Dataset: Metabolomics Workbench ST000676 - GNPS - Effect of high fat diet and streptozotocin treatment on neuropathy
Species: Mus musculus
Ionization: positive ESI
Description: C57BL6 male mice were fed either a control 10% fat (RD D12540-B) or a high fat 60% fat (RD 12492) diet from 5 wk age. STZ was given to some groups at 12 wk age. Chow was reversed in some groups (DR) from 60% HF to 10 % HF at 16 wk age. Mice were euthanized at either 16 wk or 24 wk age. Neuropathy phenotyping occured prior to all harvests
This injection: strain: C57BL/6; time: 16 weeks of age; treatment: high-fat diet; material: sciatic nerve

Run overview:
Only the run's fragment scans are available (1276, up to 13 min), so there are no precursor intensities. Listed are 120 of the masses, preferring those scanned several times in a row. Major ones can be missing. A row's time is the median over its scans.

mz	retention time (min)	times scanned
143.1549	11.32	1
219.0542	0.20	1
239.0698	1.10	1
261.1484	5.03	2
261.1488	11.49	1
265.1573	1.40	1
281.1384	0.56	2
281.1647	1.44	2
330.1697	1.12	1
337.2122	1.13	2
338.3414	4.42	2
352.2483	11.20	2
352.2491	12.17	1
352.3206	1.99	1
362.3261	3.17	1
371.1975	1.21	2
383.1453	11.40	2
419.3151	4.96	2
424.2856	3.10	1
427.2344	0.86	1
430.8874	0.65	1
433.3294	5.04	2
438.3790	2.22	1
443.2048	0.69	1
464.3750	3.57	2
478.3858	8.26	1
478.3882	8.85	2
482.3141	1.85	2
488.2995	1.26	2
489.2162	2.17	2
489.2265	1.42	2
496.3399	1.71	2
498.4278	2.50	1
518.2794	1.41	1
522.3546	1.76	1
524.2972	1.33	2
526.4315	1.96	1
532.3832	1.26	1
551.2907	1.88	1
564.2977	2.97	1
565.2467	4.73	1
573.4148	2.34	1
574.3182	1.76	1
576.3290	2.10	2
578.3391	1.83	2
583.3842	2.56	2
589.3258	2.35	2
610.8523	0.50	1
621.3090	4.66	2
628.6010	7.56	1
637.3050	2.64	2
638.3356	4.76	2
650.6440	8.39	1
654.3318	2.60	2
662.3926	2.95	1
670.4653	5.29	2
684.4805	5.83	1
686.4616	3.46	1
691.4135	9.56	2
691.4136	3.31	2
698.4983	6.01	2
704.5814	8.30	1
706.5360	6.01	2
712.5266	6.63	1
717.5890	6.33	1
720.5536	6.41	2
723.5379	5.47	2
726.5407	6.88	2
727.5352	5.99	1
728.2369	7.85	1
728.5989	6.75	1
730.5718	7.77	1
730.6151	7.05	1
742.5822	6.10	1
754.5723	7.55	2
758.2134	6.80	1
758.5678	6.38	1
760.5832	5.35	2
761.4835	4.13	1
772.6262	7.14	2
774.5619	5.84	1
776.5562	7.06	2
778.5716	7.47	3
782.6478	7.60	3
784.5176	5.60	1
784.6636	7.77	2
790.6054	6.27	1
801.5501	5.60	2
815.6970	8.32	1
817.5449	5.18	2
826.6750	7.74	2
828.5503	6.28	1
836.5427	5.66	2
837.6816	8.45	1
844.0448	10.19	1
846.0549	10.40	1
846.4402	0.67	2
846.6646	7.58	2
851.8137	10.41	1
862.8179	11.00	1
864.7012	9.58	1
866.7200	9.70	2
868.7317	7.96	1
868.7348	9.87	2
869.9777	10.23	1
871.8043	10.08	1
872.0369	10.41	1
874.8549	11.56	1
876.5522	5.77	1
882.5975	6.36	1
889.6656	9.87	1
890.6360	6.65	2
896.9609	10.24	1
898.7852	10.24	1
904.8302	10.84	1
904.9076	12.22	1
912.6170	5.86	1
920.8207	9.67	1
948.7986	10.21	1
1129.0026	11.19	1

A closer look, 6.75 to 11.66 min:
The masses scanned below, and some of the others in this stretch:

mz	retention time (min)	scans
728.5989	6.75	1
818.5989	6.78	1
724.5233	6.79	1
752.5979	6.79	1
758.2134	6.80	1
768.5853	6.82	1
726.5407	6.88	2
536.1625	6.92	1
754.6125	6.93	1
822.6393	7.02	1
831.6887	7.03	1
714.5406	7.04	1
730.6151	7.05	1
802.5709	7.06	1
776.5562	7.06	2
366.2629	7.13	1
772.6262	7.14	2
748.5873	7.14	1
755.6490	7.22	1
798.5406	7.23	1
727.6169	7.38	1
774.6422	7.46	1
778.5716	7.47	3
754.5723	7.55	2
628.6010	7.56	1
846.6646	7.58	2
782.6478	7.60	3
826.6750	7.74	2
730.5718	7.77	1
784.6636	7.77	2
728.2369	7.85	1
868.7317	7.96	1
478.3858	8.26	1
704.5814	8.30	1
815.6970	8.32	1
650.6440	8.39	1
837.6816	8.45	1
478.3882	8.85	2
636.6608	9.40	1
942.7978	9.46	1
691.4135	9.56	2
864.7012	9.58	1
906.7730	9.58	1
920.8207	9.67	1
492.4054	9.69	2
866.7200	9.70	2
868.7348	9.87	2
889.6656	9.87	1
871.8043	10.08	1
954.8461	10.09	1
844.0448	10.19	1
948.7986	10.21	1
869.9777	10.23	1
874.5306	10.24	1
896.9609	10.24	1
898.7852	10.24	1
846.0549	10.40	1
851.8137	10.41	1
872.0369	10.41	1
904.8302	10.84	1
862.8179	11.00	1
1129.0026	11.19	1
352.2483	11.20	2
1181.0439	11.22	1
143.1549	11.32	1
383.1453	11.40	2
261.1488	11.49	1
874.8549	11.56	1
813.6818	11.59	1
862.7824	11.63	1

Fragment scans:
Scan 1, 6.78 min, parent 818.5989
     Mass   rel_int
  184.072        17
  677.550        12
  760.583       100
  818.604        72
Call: Best ion formula, uncertain: C48H85NO7P+. This scan alone may not settle the call.

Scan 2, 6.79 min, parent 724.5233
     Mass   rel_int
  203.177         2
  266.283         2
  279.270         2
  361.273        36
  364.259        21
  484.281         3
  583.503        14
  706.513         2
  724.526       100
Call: Tentatively the lipid PE O-36:5 (C41H74NO7P, [M+H]+).
Peak assignments:
  266.283: C18H36N+
  361.273: C23H37O3+
  364.259: C18H39NO4P+
  484.281: C25H43NO6P+
  706.513: C41H73NO6P+ (H2O lost)
  724.526: C41H75NO7P+ precursor

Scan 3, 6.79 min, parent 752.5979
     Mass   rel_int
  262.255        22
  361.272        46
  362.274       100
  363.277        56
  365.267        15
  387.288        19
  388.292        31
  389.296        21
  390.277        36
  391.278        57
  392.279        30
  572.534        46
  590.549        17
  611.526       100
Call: Ion C44H82NO8+, likely [M+H]+ of C44H81NO8; structure open. Class: Sphingolipids.
Peak assignments:
  361.272: C23H37O3+
  363.277: C22H37NO3+•
  365.267: C22H37O4+
  387.288: C25H39O3+
  390.277: C27H36NO+
  392.279: C23H38NO4+
  590.549: C38H72NO3+
  611.526: C37H71O6+

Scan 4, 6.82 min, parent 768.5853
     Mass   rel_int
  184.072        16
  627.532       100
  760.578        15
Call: Ion C44H83NO7P+, likely [M+H]+ of C44H82NO7P; structure open.
Peak assignments:
  184.072: C5H15NO4P+
  627.532: C41H71O4+

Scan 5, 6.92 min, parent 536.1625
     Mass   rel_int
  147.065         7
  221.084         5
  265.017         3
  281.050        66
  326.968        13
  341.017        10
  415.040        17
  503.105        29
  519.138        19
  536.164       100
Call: Likely siloxane background ion.

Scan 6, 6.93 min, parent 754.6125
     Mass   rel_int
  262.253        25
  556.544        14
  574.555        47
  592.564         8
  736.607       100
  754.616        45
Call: Tentatively the lipid HexCer 38:2;O2 (C44H83NO8, [M+H]+).
Peak assignments:
  262.253: C18H32N+
  556.544: C38H70NO+
  574.555: C38H72NO2+
  592.564: C38H74NO3+
  736.607: C44H82NO7+ (H2O lost)
  754.616: C44H84NO8+ precursor

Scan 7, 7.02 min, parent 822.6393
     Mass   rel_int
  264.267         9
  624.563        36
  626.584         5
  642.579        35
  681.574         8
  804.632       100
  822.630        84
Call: Neutral losses: H2O to 804.632, C6H12O6 to 642.579.

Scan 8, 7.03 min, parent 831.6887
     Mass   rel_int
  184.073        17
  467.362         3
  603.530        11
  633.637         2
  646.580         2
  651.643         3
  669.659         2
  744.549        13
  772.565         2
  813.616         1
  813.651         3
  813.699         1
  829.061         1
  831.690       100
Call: Best ion formula, uncertain: C47H96N2O7P+.

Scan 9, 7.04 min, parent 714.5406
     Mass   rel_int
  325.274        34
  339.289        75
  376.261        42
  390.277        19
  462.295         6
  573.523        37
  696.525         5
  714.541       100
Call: Best ion formula, uncertain: C40H77NO7P+.
Peak assignments:
  325.274: C20H37O3+
  339.289: C21H39O3+
  462.295: C23H45NO6P+
  573.523: C38H69O3+
  714.541: C40H77NO7P+ precursor

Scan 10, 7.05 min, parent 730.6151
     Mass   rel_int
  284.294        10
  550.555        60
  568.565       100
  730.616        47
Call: Probably HexCer 36:0;O2, C42H83NO8, as [M+H]+.
Peak assignments:
  284.294: C18H38NO+
  550.555: C36H72NO2+
  568.565: C36H74NO3+
  730.616: C42H84NO8+ precursor

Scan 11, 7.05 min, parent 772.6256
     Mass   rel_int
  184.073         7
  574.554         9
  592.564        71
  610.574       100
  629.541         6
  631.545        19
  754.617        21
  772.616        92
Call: Neutral losses: H2O to 754.617, C6H10O5 to 610.574, C6H12O6 to 592.564.

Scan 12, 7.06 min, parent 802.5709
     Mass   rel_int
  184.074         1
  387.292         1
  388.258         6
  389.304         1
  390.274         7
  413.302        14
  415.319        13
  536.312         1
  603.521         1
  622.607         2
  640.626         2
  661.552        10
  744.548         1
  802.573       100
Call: Best ion formula, uncertain: C47H81NO7P+. Class: Glycerophospholipids.
Peak assignments:
  184.074: C5H15NO4P+
  387.292: C28H37N+•
  388.258: C20H39NO4P+
  389.304: C25H41O3+
  390.274: C20H41NO4P+
  415.319: C27H43O3+
  536.312: C29H47NO6P+
  622.607: C44H78O+•
  744.548: C45H77O6P+•
  802.573: C47H81NO7P+ precursor

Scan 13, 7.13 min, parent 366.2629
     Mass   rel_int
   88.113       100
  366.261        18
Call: Best ion formula, uncertain: C21H36NO4+. This scan alone may not settle the call.
Peak assignments:
  88.113: C5H14N+
  366.261: C21H36NO4+ precursor

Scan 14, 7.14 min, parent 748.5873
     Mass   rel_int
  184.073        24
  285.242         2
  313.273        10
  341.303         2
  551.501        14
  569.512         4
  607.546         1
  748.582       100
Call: Ranked ion formulas (unconfirmed): C48H78NO5+, score 0.08.

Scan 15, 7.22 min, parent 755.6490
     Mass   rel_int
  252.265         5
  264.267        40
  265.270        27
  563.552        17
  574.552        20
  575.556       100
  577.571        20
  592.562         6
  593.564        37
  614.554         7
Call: Ranked ion formulas (unconfirmed): C44H87N2O7+, score 0.23.

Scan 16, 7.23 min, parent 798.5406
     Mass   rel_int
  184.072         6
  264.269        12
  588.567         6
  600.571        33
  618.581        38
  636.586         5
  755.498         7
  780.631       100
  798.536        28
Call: The ion is C45H78NNaO7P+. This ion alone may not settle the call.

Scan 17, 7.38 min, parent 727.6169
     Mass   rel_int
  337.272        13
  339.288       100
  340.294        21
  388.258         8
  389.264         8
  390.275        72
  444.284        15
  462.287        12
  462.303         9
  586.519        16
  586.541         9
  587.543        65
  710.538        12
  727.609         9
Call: Ranked ion formulas (unconfirmed): C42H83N2O7+, score 0.10.

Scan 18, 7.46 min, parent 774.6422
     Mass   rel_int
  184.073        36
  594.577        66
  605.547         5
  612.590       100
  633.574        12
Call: Neutral losses: C6H10O5 to 612.590, C6H12O6 to 594.577.

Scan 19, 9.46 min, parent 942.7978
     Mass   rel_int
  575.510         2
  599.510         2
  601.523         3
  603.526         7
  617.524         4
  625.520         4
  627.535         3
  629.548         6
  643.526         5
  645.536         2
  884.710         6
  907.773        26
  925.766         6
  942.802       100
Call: Best ion formula, uncertain: C59H106NO7+. What was isolated is the M+2 isotope of that ion.

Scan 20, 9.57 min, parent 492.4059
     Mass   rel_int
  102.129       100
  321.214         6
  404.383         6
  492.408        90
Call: Best ion formula, uncertain: C30H54NO4+.
Peak assignments:
  102.129: C6H16N+
  492.408: C30H54NO4+ precursor

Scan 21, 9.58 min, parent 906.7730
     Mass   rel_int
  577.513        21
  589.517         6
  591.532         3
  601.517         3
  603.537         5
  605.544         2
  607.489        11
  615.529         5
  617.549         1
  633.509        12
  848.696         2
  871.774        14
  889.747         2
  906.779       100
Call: The ion is C55H104NO8+. Class: Glycerolipids.
Peak assignments:
  589.517: C38H69O4+
  591.532: C38H71O4+
  601.517: C39H69O4+
  603.537: C39H71O4+
  607.489: C37H67O6+
  615.529: C40H71O4+
  617.549: C40H73O4+
  633.509: C39H69O6+
  848.696: C51H94NO8+ (C4H10 lost)
  889.747: C55H101O8+ (NH3 lost)
  906.779: C55H104NO8+ precursor

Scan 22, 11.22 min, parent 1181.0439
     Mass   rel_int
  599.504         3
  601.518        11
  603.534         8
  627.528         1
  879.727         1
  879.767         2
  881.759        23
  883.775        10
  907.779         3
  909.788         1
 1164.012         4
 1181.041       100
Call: Best ion formula, uncertain: C75H138NO8+. Class: Glycerolipids.
Peak assignments:
  879.767: C54H103O8+
  881.759: C57H101O6+
  883.775: C57H103O6+
  907.779: C59H103O6+
  909.788: C59H105O6+
  1164.012: C75H135O8+ (NH3 lost)
  1181.041: C75H138NO8+ precursor

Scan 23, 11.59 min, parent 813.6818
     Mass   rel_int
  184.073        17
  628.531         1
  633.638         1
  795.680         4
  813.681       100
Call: Tentatively the lipid SM 42:2;O2 (C47H93N2O6P, [M+H]+).
Peak assignments:
  184.073: C5H15NO4P+
  813.681: C47H94N2O6P+ precursor

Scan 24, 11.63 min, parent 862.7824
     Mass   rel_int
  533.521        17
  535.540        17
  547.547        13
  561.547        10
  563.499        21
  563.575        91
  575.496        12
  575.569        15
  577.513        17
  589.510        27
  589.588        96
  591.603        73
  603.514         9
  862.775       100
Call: Best ion formula, uncertain: C54H104NO6+. Class: Glycerolipids.
Peak assignments:
  535.540: C36H71O2+
  547.547: C37H71O2+
  563.499: C36H67O4+
  563.575: C38H75O2+
  589.510: C37H67NO4+•
  589.588: C40H77O2+
  591.603: C40H79O2+
  862.775: C54H104NO6+ precursor

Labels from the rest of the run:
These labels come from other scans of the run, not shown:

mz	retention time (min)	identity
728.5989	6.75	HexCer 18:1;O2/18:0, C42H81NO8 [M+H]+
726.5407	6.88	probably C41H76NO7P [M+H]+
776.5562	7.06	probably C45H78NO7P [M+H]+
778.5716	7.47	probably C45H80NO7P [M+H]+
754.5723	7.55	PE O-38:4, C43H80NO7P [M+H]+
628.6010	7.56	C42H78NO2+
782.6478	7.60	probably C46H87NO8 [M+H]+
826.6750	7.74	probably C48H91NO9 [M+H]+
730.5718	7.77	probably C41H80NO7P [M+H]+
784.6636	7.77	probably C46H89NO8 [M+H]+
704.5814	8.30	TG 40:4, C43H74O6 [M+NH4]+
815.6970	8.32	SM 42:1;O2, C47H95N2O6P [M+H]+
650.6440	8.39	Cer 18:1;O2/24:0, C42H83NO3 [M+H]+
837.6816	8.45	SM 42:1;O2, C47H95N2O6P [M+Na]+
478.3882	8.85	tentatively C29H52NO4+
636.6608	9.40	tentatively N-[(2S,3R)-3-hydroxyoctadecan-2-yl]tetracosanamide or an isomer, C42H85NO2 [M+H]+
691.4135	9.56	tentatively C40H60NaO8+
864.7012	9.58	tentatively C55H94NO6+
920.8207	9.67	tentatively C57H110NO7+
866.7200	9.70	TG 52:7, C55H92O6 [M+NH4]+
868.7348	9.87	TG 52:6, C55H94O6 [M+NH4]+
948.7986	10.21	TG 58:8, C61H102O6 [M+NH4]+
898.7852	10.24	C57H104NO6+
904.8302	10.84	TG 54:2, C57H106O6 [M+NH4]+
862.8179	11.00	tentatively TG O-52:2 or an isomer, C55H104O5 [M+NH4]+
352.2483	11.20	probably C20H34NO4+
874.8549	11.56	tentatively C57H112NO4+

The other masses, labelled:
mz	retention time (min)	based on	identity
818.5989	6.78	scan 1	tentatively C48H85NO7P+
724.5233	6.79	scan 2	tentatively PE O-36:5, C41H74NO7P [M+H]+
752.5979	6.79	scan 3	probably C44H81NO8 [M+H]+
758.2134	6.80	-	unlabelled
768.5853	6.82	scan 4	probably C44H82NO7P [M+H]+
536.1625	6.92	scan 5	probably a siloxane background ion
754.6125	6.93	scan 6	tentatively HexCer 38:2;O2, C44H83NO8 [M+H]+
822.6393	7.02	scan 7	unlabelled
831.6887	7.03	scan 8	tentatively C47H96N2O7P+
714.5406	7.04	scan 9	tentatively C40H77NO7P+
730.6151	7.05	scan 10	likely HexCer 36:0;O2, C42H83NO8 [M+H]+
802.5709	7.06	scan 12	tentatively C47H81NO7P+
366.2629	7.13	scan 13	tentatively C21H36NO4+
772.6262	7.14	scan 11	unlabelled
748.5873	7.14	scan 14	unlabelled
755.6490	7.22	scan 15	unlabelled
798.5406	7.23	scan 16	probably C45H78NNaO7P+
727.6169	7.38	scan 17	unlabelled
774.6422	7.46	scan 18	unlabelled
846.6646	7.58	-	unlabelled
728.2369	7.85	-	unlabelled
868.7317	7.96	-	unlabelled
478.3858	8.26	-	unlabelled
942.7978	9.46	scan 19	perhaps an isotope peak of C59H106NO7+
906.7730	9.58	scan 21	C55H104NO8+
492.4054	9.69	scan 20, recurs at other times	tentatively C30H54NO4+ (perhaps background, or a peak's tail)
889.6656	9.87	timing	probably [M+K]+ of the molecule that gives 868.7348 (TG 52:6)
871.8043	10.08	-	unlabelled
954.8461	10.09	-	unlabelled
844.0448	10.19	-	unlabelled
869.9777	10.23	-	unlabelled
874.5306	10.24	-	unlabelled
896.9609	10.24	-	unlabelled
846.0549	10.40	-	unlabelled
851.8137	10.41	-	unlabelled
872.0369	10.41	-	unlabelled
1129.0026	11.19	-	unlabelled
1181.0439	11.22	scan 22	tentatively C75H138NO8+
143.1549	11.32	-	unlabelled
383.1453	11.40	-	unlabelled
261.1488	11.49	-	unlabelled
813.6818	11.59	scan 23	tentatively SM 42:2;O2, C47H93N2O6P [M+H]+
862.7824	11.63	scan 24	tentatively C54H104NO6+

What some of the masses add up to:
- At 9.87 min, 2 masses probably come from one molecule, TG 52:6 (C55H94O6): 868.7348 [M+NH4]+ and 889.6656 [M+K]+.